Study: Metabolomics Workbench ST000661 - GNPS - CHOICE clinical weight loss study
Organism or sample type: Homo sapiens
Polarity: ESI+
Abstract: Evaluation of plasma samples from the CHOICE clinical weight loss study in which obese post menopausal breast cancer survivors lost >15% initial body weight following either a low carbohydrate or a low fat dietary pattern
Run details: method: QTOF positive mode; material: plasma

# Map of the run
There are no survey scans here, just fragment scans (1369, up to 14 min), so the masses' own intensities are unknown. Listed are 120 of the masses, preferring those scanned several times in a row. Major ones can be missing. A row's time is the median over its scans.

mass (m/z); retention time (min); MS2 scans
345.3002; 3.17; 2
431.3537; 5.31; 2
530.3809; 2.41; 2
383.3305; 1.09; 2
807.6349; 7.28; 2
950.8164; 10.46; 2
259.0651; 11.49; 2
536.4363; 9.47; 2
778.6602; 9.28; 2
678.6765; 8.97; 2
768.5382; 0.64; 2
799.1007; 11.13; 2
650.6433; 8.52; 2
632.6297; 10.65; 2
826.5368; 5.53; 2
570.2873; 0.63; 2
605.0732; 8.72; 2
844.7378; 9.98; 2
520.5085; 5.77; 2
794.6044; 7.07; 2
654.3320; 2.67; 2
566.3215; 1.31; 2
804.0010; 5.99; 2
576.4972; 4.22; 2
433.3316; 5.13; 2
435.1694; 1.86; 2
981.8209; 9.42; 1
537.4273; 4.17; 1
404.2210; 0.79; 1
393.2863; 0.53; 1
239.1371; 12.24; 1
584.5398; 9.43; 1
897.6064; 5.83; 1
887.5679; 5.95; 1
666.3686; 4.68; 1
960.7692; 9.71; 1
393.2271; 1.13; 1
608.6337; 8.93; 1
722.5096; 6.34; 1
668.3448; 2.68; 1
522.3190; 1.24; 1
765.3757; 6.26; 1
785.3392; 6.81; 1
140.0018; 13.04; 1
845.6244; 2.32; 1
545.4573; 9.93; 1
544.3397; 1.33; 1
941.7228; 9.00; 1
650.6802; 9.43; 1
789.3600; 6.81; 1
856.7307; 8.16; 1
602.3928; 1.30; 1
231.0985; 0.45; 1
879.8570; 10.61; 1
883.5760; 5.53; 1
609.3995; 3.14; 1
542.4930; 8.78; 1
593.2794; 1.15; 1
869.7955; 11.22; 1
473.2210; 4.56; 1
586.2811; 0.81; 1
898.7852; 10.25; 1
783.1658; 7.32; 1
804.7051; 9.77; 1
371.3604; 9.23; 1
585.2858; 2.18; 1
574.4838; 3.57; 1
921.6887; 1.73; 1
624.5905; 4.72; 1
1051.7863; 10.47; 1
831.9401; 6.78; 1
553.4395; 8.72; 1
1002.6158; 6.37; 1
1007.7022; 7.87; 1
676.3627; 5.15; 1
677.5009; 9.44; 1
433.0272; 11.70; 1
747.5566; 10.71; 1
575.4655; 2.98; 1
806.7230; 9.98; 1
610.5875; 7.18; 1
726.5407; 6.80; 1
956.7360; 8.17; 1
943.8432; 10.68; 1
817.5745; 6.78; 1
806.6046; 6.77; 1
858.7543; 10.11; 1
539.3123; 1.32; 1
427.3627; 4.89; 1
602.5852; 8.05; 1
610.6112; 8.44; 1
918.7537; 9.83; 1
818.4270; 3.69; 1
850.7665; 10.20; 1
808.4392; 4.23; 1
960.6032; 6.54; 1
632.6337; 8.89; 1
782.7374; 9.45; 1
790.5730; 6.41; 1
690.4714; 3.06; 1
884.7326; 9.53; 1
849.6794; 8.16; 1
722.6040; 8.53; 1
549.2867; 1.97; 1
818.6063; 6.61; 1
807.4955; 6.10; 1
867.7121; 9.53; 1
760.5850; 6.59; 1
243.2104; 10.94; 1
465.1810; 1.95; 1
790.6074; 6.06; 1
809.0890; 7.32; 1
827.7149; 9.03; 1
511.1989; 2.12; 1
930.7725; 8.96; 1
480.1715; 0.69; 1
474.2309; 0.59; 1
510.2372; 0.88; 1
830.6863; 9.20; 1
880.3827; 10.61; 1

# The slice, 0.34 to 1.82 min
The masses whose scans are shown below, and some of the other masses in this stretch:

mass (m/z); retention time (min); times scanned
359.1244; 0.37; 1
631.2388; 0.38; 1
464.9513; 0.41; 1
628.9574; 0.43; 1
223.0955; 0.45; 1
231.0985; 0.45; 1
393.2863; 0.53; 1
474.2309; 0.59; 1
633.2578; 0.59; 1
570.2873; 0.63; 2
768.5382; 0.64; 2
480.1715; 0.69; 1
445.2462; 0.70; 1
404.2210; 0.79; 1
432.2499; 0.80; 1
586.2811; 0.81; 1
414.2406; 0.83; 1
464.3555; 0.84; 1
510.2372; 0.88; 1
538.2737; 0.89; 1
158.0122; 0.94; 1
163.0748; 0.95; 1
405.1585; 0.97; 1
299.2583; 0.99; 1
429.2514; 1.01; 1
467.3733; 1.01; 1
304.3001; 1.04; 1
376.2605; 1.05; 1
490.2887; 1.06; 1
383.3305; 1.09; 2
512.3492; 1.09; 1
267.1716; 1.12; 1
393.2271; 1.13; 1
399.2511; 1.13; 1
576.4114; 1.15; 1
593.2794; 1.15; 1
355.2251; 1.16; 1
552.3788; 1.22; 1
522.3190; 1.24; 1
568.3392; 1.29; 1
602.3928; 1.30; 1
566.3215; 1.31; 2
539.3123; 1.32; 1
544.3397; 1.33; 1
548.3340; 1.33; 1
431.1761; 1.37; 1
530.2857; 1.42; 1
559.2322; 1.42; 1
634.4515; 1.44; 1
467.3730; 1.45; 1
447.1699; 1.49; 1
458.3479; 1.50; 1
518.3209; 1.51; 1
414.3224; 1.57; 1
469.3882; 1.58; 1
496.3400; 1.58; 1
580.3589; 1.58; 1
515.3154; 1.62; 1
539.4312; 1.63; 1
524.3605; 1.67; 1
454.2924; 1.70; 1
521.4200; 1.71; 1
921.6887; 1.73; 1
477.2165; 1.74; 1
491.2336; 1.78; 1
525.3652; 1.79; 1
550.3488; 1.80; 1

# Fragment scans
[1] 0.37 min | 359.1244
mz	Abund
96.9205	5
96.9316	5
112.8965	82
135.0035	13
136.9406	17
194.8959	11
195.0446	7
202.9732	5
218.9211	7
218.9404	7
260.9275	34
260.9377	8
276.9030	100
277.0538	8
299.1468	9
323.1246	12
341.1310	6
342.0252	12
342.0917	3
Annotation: Ion formula probably C18H19N2O6+. A better scan would help confirm this. Much of the strong signal is not assigned to this ion.

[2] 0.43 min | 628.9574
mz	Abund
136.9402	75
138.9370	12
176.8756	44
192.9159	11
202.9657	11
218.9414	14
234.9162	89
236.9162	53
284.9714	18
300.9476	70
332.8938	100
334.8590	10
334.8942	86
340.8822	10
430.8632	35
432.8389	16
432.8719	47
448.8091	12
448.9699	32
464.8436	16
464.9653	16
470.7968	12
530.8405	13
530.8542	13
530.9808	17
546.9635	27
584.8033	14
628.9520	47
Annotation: Likely inorganic or metal-containing ion.

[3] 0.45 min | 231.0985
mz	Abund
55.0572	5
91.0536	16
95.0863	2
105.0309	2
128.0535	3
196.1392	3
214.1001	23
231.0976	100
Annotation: Fragments with one fitting formula: 95.0863 C7H11+, 91.0536 C7H7+. Commonly read as 91.0536 (benzyl or tropylium), though other structures fit. No confident formula. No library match.

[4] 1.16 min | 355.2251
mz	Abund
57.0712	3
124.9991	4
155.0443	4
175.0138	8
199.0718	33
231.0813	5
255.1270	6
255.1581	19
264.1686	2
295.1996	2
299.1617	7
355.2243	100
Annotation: Losses from the precursor: C4H8 to 299.1617. Fragments with one fitting formula: 155.0443 C6H7N2O3+. No confident formula. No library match.

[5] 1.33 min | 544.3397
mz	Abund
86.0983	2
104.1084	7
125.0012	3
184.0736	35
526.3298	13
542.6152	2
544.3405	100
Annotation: [M+H]+ of LPC 20:4, C28H50NO7P (rule-based lipid annotation).
Peak formulas, by exact mass:
- 544.3405 C28H51NO7P+ precursor
- 526.3298 C28H49NO6P+
- 184.0736 C5H15NO4P+

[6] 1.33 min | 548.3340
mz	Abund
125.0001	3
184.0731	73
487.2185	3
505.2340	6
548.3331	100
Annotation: Ion formula probably C27H51NO8P+.
Peak formulas, by exact mass:
- 548.3331 C27H51NO8P+ precursor
- 184.0731 C5H15NO4P+

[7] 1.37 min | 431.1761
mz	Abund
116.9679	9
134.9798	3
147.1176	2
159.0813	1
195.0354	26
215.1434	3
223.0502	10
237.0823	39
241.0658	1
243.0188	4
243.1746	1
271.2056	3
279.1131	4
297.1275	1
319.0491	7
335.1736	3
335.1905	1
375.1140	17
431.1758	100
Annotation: Losses from the precursor: C4H8 to 375.1140. Fragments with one fitting formula: 147.1176 C11H15+. No confident formula. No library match.

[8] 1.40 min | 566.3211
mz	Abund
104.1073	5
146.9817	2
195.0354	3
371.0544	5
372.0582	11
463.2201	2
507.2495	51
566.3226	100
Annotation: Elutes with scan 5, and together they fit one molecule, C28H50NO7P, as [M+H]+ there and [M+Na]+ here. That would make the ion C28H50NNaO7P+.
Peak formulas, by exact mass:
- 566.3226 C28H50NNaO7P+ precursor
- 507.2495 C25H41NaO7P+
- 104.1073 C5H14NO+

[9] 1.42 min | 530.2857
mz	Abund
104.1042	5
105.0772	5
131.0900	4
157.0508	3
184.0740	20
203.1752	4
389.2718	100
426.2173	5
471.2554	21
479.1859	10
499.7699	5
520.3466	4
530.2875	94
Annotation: Ion formula probably C26H45NO8P+. This ion alone may not settle the call.

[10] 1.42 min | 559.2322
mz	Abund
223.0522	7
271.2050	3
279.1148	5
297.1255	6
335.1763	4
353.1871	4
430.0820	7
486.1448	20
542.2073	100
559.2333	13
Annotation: Losses from the precursor: NH3 to 542.2073. No confident formula. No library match.

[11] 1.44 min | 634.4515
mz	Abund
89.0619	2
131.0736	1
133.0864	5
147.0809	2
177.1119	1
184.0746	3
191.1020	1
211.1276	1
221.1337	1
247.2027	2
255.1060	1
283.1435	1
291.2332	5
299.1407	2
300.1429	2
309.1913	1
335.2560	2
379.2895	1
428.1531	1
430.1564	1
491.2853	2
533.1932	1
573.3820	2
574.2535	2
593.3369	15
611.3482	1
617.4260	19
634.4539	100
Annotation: [M+NH4]+ of C33H60O10; best candidate, uncertain: Nonoxynol-9, CCCCCCCCCc1ccc(OCCOCCOCCOCCOCCOCCOCCOCCOCCO)cc1. Class: Phenol ethers. A better scan would help confirm this.
Peak formulas, by exact mass:
- 634.4539 C33H64NO10+ precursor
- 617.4260 C33H61O10+
- 491.2853 C24H43O10+
- 309.1913 C14H29O7+
- 300.1429 C14H22NO6+
- 291.2332 C19H31O2+
- 177.1119 C8H17O4+
- 147.0809 C10H11O+
- 133.0864 C6H13O3+
Candidates for C33H60O10 [M+NH4]+, with the chance of each:
- Nonoxynol-9, CCCCCCCCCc1ccc(OCCOCCOCCOCCOCCOCCOCCOCCOCCO)cc1, p=59%
- CCC(C)CCC(CC)c1ccc(OCCOCCOCCOCCOCCOCCOCCOCCOCCO)cc1, p=6%
- CCC(C)CC(C)(CC)c1ccc(OCCOCCOCCOCCOCCOCCOCCOCCOCCO)cc1, p=6%
- CCCCCCC(C)(C)c1ccc(OCCOCCOCCOCCOCCOCCOCCOCCOCCO)cc1, p=3%
- something else, p=26%

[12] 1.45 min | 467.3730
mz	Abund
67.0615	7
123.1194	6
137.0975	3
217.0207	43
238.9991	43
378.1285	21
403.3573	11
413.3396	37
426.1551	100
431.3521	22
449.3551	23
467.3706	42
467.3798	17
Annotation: Ion formula probably C28H51O5+. A better scan would help confirm this.

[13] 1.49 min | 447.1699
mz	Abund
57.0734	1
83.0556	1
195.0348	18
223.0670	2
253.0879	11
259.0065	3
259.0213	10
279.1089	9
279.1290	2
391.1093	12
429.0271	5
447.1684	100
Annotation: Losses from the precursor: C4H8 to 391.1093. Formula candidates: C21H27N4O5S+ 0.23. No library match.

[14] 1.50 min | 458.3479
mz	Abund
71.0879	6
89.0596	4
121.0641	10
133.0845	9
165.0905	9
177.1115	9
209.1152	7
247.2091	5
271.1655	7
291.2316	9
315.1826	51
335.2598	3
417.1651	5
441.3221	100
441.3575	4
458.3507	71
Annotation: C25H48NO6+; most likely C25H44O6 as [M+NH4]+. No structure assigned. A better scan would help confirm this.
Peak formulas, by exact mass:
- 458.3507 C25H48NO6+ precursor
- 441.3221 C25H45O6+
- 165.0905 C10H13O2+
- 121.0641 C8H9O+
Candidates for C25H44O6 [M+NH4]+, with the chance of each:
- CCCCCCC(C)(C)c1ccc(OCCOCCOCCOCCOCCO)cc1, p=25%
- CCCCCCCCCc1ccc(OCCOCCOCCOCCOCCO)cc1, p=7%
- something else, p=68%

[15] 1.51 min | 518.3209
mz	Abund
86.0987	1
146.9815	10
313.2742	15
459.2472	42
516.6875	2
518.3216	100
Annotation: Tentatively the lipid LPC 16:0 (C24H50NO7P, [M+Na]+).
Peak formulas, by exact mass:
- 518.3216 C24H50NNaO7P+ precursor
- 459.2472 C21H41NaO7P+
- 313.2742 C19H37O3+
- 146.9815 C2H5NaO4P+

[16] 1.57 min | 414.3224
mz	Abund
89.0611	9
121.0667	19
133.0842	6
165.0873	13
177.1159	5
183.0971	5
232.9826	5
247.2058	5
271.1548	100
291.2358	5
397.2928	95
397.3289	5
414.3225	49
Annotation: The ion is C23H44NO5+. A better scan would help confirm this.

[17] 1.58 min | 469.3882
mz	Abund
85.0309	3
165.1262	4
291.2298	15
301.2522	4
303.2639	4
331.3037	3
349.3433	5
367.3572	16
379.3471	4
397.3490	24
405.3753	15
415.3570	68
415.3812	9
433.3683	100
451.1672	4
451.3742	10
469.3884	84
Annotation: C28H53O5+; most likely C28H52O5 as [M+H]+. No structure assigned.
Peak formulas, by exact mass:
- 469.3884 C28H53O5+ precursor
- 433.3683 C28H49O3+
- 415.3570 C28H47O2+
- 405.3753 C27H49O2+
- 397.3490 C28H45O+
- 367.3572 C24H47O2+

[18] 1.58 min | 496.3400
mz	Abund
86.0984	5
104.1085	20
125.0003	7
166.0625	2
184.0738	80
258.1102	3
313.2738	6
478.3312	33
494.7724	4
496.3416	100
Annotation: Appears at about the same time as scan 15, and together they fit one molecule, C24H50NO7P, as [M+Na]+ there and [M+H]+ here. Level 3: LPC 16:0 | C24H50NO7P | [M+H]+. The spectrum gives chain length, not branching or attachment site.
Peak formulas, by exact mass:
- 496.3416 C24H51NO7P+ precursor
- 478.3312 C24H49NO6P+
- 313.2738 C19H37O3+
- 184.0738 C5H15NO4P+
- 125.0003 C2H6O4P+

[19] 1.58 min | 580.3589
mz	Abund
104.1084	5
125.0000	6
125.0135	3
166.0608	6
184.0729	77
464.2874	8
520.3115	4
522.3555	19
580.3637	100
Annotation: Formula candidates: C26H56NNaO9P+ 0.18. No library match.

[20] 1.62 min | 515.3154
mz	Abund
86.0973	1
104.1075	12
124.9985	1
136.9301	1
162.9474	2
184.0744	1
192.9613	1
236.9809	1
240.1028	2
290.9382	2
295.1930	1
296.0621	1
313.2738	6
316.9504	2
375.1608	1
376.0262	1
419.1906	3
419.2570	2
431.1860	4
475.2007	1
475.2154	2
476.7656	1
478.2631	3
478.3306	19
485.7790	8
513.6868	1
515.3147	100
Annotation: Fragments with one fitting formula: 104.1075 C5H14NO+, 86.0973 C5H12N+. Commonly read as 104.1075 (choline), though other structures fit. No confident formula. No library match.

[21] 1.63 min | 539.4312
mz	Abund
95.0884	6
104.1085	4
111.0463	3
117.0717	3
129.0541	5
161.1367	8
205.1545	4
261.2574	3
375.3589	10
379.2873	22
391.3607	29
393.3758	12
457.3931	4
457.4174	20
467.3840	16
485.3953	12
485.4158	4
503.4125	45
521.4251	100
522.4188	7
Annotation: Ion formula probably C32H59O6+. A better scan would help confirm this.

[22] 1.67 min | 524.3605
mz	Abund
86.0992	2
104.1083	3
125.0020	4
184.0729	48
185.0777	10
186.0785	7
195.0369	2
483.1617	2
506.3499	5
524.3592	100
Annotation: Ion formula probably C26H53NO7P+. The selected precursor is its M+2 isotope peak.

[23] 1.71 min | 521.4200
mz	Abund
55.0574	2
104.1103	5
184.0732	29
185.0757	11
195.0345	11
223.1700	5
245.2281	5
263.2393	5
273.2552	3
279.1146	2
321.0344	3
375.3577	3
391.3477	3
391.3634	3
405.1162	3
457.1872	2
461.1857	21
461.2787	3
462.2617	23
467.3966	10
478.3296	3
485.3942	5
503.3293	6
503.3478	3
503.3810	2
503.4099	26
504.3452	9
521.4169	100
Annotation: Losses from the precursor: H2O to 503.4099. No confident formula. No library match.

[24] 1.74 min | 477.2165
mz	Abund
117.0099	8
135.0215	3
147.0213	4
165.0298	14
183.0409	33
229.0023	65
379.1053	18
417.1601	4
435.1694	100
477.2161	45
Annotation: Ion formula probably C22H39O7P2+. Class: Benzene and substituted derivatives.
Peak formulas, by exact mass:
- 477.2161 C22H39O7P2+ precursor
- 435.1694 C19H33O7P2+
- 417.1601 C19H31O6P2+
- 379.1053 C15H25O7P2+
- 229.0023 C5H11O6P2+

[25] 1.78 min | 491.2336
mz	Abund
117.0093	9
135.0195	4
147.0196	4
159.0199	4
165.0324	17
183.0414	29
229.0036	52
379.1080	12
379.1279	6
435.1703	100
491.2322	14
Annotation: Ion formula probably C23H41O7P2+. Class: Benzene and substituted derivatives.
Peak formulas, by exact mass:
- 491.2322 C23H41O7P2+ precursor
- 435.1703 C19H33O7P2+
- 379.1080 C15H25O7P2+
- 229.0036 C5H11O6P2+
- 159.0199 C6H8O3P+

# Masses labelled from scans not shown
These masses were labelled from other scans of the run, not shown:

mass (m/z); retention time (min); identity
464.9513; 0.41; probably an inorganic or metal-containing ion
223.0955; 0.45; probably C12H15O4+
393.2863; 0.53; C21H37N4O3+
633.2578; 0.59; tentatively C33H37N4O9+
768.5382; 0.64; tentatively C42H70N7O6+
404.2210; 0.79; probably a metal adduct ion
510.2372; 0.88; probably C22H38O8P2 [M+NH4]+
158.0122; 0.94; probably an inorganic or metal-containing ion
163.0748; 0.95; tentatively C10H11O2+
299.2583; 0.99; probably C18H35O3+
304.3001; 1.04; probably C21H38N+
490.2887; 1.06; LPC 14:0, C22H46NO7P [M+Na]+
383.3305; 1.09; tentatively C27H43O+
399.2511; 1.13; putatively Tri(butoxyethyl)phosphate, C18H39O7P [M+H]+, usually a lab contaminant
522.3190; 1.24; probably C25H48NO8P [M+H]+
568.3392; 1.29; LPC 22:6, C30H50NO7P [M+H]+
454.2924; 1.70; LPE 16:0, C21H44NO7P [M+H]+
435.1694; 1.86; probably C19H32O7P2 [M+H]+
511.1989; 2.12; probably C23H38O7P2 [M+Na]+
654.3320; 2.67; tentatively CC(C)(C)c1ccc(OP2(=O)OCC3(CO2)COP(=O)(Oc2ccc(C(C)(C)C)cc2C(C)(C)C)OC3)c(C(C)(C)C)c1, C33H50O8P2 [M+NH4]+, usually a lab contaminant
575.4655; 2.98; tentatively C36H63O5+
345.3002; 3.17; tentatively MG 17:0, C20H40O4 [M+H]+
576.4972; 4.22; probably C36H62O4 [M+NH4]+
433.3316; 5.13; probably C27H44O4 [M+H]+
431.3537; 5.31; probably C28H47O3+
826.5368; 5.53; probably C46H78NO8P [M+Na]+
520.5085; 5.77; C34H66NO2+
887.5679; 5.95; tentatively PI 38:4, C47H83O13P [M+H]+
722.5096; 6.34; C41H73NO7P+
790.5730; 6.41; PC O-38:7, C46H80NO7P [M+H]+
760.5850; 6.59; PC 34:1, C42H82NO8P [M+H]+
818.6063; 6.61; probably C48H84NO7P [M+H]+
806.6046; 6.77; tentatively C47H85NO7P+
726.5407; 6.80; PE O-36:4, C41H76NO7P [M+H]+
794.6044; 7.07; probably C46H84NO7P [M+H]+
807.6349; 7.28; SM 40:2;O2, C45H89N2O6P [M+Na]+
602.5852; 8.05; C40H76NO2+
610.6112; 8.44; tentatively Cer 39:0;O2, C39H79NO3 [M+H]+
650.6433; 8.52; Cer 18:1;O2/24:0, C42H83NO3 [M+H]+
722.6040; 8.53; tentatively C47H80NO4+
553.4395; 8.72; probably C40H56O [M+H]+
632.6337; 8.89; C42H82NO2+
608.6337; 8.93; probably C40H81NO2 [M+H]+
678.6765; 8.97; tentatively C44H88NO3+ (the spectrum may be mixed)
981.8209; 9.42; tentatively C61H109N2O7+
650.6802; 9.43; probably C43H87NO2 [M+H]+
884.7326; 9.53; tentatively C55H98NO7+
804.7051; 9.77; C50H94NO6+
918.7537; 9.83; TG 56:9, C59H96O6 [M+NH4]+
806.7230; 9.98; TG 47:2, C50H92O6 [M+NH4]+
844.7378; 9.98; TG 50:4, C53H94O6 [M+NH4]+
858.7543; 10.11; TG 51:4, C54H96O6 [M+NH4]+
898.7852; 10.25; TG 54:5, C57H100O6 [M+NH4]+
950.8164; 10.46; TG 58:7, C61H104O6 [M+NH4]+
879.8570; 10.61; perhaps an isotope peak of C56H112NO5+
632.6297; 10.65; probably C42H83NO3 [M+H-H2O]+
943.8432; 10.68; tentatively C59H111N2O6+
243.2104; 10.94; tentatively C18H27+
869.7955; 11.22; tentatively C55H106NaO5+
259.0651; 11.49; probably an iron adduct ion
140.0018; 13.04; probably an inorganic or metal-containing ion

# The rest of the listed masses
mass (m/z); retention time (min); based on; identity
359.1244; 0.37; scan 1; tentatively C18H19N2O6+ (the spectrum may be mixed)
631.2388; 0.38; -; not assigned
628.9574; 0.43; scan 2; probably an inorganic or metal-containing ion
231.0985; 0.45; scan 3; not assigned
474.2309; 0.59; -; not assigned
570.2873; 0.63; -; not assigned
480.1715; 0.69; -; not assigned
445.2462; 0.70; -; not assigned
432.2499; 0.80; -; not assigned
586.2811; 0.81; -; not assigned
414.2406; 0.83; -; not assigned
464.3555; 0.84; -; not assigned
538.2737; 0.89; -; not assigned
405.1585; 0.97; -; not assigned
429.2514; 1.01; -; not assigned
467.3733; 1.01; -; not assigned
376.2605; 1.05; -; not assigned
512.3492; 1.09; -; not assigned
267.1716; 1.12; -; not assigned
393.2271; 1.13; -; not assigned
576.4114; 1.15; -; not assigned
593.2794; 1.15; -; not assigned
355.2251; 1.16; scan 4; not assigned
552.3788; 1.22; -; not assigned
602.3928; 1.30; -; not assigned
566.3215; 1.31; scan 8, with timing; probably [M+Na]+ of the molecule that gives 544.3397 (LPC 20:4)
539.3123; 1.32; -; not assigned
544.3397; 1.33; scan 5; LPC 20:4, C28H50NO7P [M+H]+
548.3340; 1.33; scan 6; tentatively C27H51NO8P+
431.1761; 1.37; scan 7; not assigned
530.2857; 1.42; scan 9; tentatively C26H45NO8P+
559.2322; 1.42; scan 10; not assigned
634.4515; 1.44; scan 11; tentatively Nonoxynol-9, C33H60O10 [M+NH4]+, usually a lab contaminant
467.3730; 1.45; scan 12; tentatively C28H51O5+
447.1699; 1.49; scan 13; not assigned
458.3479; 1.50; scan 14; probably C25H44O6 [M+NH4]+
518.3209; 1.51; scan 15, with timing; probably [M+Na]+ of the molecule that gives 496.3400 (LPC 16:0)
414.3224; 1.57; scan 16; probably C23H44NO5+
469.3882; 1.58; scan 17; probably C28H52O5 [M+H]+
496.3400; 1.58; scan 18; LPC 16:0, C24H50NO7P [M+H]+
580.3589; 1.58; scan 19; not assigned
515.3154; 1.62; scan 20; not assigned
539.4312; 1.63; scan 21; tentatively C32H59O6+
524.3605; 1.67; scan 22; perhaps an isotope peak of C26H53NO7P+
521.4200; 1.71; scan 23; not assigned
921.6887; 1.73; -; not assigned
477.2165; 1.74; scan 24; tentatively C22H39O7P2+
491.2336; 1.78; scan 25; tentatively C23H41O7P2+
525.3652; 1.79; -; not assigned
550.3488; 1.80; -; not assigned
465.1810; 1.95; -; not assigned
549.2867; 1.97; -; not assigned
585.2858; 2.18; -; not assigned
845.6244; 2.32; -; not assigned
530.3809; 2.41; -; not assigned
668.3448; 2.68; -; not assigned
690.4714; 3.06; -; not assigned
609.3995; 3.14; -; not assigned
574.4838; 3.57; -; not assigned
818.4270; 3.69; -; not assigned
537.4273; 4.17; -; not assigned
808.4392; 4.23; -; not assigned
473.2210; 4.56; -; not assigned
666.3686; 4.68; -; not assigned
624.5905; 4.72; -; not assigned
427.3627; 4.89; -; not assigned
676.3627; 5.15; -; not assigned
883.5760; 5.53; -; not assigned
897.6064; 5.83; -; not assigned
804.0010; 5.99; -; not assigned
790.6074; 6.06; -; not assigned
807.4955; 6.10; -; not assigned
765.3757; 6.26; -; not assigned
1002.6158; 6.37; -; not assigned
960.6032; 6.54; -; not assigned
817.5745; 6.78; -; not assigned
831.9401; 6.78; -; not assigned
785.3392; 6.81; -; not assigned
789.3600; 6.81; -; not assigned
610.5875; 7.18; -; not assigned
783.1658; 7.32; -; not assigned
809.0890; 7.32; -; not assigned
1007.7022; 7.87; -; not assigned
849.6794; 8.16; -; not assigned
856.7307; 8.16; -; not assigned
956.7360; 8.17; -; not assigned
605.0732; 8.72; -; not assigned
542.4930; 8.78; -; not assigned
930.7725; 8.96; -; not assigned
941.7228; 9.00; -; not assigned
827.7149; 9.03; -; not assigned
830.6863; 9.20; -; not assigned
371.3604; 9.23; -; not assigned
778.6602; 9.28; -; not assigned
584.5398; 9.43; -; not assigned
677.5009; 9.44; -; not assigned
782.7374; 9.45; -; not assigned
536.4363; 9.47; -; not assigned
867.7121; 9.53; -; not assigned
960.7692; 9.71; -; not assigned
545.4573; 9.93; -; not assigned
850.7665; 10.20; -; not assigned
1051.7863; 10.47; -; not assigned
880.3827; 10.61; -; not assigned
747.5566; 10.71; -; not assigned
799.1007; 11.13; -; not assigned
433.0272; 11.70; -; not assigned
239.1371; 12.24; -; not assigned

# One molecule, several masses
- At 1.33 min, 2 masses probably come from one molecule, LPC 20:4 (C28H50NO7P): 544.3397 [M+H]+ and 566.3215 [M+Na]+.
- At 1.58 min, 2 masses probably come from one molecule, LPC 16:0 (C24H50NO7P): 496.3400 [M+H]+ and 518.3209 [M+Na]+.